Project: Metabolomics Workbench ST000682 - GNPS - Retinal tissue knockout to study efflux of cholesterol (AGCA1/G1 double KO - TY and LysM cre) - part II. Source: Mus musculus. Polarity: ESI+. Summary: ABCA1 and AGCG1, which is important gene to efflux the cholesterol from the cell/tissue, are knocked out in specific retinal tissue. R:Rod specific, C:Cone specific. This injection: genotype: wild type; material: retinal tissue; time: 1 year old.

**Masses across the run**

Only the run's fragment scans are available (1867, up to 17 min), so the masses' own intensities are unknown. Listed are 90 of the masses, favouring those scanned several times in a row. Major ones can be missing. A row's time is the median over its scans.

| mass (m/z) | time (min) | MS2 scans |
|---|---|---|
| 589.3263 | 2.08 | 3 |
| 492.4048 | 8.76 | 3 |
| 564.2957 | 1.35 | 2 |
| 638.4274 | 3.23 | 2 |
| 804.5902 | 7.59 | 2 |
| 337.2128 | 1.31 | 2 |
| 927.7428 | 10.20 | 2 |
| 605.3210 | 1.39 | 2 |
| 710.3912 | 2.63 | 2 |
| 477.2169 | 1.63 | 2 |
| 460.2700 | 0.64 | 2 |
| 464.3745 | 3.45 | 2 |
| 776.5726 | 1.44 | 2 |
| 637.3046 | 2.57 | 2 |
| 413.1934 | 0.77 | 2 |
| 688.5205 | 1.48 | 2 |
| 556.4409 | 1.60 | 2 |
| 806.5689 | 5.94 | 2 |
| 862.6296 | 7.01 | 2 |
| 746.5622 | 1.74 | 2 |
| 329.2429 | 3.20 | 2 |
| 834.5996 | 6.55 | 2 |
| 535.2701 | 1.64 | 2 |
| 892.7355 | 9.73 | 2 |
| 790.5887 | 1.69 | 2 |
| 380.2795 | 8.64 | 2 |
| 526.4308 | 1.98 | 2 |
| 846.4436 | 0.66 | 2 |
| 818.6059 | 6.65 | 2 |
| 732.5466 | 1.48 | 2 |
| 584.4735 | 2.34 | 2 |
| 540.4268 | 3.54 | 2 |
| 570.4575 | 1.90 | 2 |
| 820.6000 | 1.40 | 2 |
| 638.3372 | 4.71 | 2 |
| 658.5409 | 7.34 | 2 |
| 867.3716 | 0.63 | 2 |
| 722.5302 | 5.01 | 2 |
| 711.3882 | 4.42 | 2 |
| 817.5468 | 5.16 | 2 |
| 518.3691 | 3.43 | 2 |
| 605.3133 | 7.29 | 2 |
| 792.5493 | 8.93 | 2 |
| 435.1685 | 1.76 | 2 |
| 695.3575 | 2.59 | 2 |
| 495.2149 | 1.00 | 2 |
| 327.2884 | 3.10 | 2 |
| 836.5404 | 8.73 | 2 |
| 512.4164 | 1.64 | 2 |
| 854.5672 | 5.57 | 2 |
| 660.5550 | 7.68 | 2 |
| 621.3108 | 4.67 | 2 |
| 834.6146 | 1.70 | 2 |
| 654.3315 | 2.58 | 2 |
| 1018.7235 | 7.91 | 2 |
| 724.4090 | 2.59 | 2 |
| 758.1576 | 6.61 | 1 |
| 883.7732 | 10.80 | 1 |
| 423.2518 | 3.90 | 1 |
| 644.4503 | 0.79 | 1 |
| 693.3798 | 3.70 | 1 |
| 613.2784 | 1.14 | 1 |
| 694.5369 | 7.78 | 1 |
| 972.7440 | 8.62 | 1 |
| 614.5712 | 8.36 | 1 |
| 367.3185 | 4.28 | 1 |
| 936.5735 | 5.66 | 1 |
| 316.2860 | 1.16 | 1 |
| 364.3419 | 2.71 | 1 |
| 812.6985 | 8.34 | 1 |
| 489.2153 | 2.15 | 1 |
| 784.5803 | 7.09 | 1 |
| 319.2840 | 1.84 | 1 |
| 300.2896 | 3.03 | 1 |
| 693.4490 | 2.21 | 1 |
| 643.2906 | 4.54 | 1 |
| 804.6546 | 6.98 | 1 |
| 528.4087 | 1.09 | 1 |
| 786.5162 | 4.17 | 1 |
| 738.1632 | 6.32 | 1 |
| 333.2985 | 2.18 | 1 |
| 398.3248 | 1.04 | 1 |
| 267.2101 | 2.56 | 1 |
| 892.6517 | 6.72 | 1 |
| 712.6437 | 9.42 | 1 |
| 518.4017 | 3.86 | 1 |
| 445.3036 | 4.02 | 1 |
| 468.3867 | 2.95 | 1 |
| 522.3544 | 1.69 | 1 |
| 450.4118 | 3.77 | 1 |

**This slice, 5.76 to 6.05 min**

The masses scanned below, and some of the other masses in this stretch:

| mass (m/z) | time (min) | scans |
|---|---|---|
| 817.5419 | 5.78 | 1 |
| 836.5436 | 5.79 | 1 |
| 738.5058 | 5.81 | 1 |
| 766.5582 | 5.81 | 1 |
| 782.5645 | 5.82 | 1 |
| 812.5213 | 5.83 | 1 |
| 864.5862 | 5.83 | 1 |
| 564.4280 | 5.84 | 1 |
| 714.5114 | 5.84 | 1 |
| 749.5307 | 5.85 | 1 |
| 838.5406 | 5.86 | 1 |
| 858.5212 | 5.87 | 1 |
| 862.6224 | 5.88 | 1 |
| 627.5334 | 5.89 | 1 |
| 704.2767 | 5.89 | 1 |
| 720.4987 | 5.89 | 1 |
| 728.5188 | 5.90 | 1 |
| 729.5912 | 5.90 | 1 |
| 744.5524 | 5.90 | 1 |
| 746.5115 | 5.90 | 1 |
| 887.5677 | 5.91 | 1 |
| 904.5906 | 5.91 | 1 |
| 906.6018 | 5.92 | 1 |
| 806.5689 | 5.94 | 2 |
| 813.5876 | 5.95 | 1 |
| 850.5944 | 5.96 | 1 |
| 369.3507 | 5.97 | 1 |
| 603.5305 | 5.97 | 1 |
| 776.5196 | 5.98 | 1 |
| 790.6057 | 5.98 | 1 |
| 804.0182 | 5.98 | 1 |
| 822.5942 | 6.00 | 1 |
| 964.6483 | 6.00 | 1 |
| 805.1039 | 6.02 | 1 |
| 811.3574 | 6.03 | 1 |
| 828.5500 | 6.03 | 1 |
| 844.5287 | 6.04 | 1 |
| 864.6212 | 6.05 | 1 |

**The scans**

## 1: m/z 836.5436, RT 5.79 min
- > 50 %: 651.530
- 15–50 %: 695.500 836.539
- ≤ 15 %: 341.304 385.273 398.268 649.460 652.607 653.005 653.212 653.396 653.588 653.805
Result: Level 3: PS 40:6 | C46H78NO10P | [M+H]+.
Peaks:
- 836.539 C46H79NO10P+ (precursor)
- 695.500 C40H72O7P+
- 653.588 C44H77O3+
- 652.607 C44H78NO2+
- 649.460 C38H66O6P+
- 341.304 C21H41O3+

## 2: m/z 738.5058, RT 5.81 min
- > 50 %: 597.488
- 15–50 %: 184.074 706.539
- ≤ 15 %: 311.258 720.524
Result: The ion is C41H73NO8P+. Class: Glycerophospholipids.
Peaks:
- 597.488 C39H65O4+
- 311.258 C19H35O3+
- 184.074 C5H15NO4P+

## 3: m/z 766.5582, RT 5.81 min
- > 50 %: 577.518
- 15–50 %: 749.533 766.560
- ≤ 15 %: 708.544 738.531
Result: [M+NH4]+ of PG 34:1, C40H77O10P (rule-based lipid annotation).
Peaks:
- 766.560 C40H81NO10P+ (precursor)
- 749.533 C40H78O10P+ (NH3 lost)
- 738.531 C38H77NO10P+ (C2H4 lost)
- 577.518 C37H69O4+

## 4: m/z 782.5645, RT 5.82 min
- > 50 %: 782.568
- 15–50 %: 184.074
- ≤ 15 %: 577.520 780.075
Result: Ion C44H81NO8P+, likely [M+H]+ of C44H80NO8P; structure open.
Peaks:
- 782.568 C44H81NO8P+ (precursor)
- 577.520 C37H69O4+
- 184.074 C5H15NO4P+

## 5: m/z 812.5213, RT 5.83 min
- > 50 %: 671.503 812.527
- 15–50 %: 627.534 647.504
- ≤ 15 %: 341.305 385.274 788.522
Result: [M+H]+ of PE 42:10, C47H74NO8P (rule-based lipid annotation).
Peaks:
- 812.527 C47H75NO8P+ (precursor)
- 627.534 C41H71O4+
- 341.305 C21H41O3+

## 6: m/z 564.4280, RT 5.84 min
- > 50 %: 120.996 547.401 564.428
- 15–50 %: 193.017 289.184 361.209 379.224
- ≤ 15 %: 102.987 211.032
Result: Tentatively Propanoic acid, 3,3'-sulfonylbis-, didodecyl ester, CCCCCCCCCCCCOC(=O)CCS(=O)(=O)CCC(=O)OCCCCCCCCCCCC or a related isomer (C30H58O6S, [M+NH4]+).
Peaks:
- 564.428 C30H62NO6S+ (precursor)
- 547.401 C30H59O6S+ (NH3 lost)
- 289.184 C15H29O3S+
- 193.017 C6H9O5S+
- 120.996 C3H5O3S+

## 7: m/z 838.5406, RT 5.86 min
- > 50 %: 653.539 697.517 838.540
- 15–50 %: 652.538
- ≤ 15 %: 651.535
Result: PE 44:11, C49H76NO8P, [M+H]+; phosphatidylethanolamine by its class-specific fragments.
Peaks:
- 838.540 C49H77NO8P+ (precursor)
- 651.535 C43H71O4+

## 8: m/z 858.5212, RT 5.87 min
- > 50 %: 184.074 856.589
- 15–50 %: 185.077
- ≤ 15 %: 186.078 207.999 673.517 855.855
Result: Elutes with scan 1, and together they fit one molecule, C46H78NO10P, as [M+H]+ there and [M+Na]+ here. That would make the ion C46H78NNaO10P+.
Peaks:
- 207.999 C3H8NNaO6P+

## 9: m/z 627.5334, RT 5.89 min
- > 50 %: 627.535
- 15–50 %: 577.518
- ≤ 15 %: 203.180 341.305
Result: Ion C41H71O4+, likely [M+H-H2O]+ of C41H72O5; structure open.
Peaks:
- 627.535 C41H71O4+ (precursor)
- 577.518 C37H69O4+ (C4H2 lost)
- 341.305 C21H41O3+
- 203.180 C15H23+

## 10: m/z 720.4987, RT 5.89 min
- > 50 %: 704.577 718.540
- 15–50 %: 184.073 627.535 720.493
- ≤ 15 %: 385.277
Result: Best ion formula, uncertain: C41H71NO7P+. Much of the strong signal is not assigned to this ion.

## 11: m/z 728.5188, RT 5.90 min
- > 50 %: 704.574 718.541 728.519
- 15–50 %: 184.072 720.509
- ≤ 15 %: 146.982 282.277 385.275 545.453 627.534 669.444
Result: The ion is C40H75NO8P+. This scan alone may not settle the call. Much of the strong signal is not assigned to this ion.

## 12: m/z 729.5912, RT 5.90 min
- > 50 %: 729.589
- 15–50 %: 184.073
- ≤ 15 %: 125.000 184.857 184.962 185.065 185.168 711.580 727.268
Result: sphingomyelin; SM 36:2;O2; C41H81N2O6P; [M+H]+. Sum composition; the individual chains are not resolved.
Peaks:
- 729.589 C41H82N2O6P+ (precursor)
- 711.580 C41H80N2O5P+ (H2O lost)
- 184.073 C5H15NO4P+
- 125.000 C2H6O4P+

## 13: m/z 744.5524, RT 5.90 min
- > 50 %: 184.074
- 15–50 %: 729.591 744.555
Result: The ion is C41H79NO8P+.
Peaks:
- 744.555 C41H79NO8P+ (precursor)
- 184.074 C5H15NO4P+

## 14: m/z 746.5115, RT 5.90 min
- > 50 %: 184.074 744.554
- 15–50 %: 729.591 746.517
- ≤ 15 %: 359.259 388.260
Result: Best ion formula, uncertain: C43H73NO7P+. Much of the strong signal is not assigned to this ion.

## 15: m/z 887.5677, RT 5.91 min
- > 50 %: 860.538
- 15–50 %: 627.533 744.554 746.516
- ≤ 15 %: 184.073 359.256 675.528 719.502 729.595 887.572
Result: Best ion formula, uncertain: C47H84O13P+. Another ion of the same compound would help confirm this.
Peaks:
- 887.572 C47H84O13P+ (precursor)
- 860.538 C45H81O13P+•
- 719.502 C42H72O7P+
- 627.533 C41H71O4+

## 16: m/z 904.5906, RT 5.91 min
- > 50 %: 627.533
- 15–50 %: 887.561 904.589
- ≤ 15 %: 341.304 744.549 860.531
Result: Lipid: PI 38:4 (C47H83O13P, [M+NH4]+).
Peaks:
- 904.589 C47H87NO13P+ (precursor)
- 887.561 C47H84O13P+ (NH3 lost)
- 860.531 C44H79NO13P+ (C3H8 lost)
- 627.533 C41H71O4+
- 341.304 C21H41O3+

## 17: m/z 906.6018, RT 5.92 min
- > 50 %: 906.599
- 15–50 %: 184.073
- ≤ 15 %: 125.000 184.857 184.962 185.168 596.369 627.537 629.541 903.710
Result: PC 46:12, C54H84NO8P, [M+H]+; phosphatidylcholine by its class-specific fragments.
Peaks:
- 906.599 C54H85NO8P+ (precursor)
- 627.537 C41H71O4+
- 596.369 C32H55NO7P+
- 184.073 C5H15NO4P+
- 125.000 C2H6O4P+

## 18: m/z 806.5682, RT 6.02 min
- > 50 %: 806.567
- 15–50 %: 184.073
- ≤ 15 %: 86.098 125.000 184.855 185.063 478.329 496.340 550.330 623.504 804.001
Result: phosphatidylcholine; PC 38:6; C46H80NO8P; [M+H]+.
Peaks:
- 806.567 C46H81NO8P+ (precursor)
- 550.330 C30H49NO6P+
- 478.329 C24H49NO6P+
- 184.073 C5H15NO4P+
- 125.000 C2H6O4P+

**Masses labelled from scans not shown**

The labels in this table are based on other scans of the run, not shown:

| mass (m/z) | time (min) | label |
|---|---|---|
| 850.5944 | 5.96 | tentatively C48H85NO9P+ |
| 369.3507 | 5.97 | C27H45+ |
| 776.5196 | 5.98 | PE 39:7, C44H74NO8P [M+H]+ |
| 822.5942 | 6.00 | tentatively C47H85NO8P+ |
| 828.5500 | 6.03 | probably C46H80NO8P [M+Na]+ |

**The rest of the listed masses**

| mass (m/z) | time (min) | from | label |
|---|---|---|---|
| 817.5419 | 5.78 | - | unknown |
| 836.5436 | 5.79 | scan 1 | PS 40:6, C46H78NO10P [M+H]+ |
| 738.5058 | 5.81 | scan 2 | C41H73NO8P+ |
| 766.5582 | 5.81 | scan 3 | PG 34:1 or its isomer BMP, C40H77O10P [M+NH4]+ |
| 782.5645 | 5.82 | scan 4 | probably C44H80NO8P [M+H]+ |
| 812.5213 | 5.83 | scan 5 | PE 42:10, C47H74NO8P [M+H]+ |
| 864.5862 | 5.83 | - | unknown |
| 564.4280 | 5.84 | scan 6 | tentatively Propanoic acid, 3,3'-sulfonylbis-, didodecyl ester or an isomer, C30H58O6S [M+NH4]+, usually a lab contaminant |
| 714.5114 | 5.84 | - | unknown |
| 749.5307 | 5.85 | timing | probably [M+H]+ of the molecule that gives 766.5582 (PG 34:1 or its isomer BMP) |
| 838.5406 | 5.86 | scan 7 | PE 44:11, C49H76NO8P [M+H]+ |
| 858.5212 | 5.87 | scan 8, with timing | probably [M+Na]+ of the molecule that gives 836.5436 (PS 40:6) |
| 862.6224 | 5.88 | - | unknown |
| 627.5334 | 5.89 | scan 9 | probably C41H72O5 [M+H-H2O]+ |
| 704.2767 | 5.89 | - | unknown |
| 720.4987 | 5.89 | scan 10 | tentatively C41H71NO7P+ (the spectrum may be mixed) |
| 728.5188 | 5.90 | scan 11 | probably C40H75NO8P+ (the spectrum may be mixed) |
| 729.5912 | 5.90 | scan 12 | SM 36:2;O2, C41H81N2O6P [M+H]+ |
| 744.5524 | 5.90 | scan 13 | C41H79NO8P+ |
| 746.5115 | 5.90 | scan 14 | tentatively C43H73NO7P+ (the spectrum may be mixed) |
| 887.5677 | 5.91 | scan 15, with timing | probably [M+H]+ of the molecule that gives 904.5906 (PI 38:4) |
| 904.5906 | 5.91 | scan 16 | PI 38:4, C47H83O13P [M+NH4]+ |
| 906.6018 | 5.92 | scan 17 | PC 46:12, C54H84NO8P [M+H]+ |
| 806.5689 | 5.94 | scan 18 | PC 38:6, C46H80NO8P [M+H]+ |
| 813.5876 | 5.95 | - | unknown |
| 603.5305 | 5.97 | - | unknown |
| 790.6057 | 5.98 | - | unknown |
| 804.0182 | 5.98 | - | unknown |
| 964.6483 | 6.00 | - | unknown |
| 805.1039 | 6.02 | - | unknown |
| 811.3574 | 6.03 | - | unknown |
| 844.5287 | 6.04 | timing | probably [M+K]+ of the molecule that gives 828.5500 (C46H80NO8P) |
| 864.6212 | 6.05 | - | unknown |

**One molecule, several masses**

- At 5.79 min, 2 masses probably come from one molecule, PS 40:6 (C46H78NO10P): 836.5436 [M+H]+ and 858.5212 [M+Na]+.
- At 5.81 min, 2 masses probably come from one molecule, PG 34:1 or its isomer BMP (C40H77O10P): 766.5582 [M+NH4]+ and 749.5307 [M+H]+.
- At 5.91 min, 2 masses probably come from one molecule, PI 38:4 (C47H83O13P): 904.5906 [M+NH4]+ and 887.5677 [M+H]+.
- At 6.03 min, 2 masses probably come from one molecule, C46H80NO8P: 828.5500 [M+Na]+ and 844.5287 [M+K]+.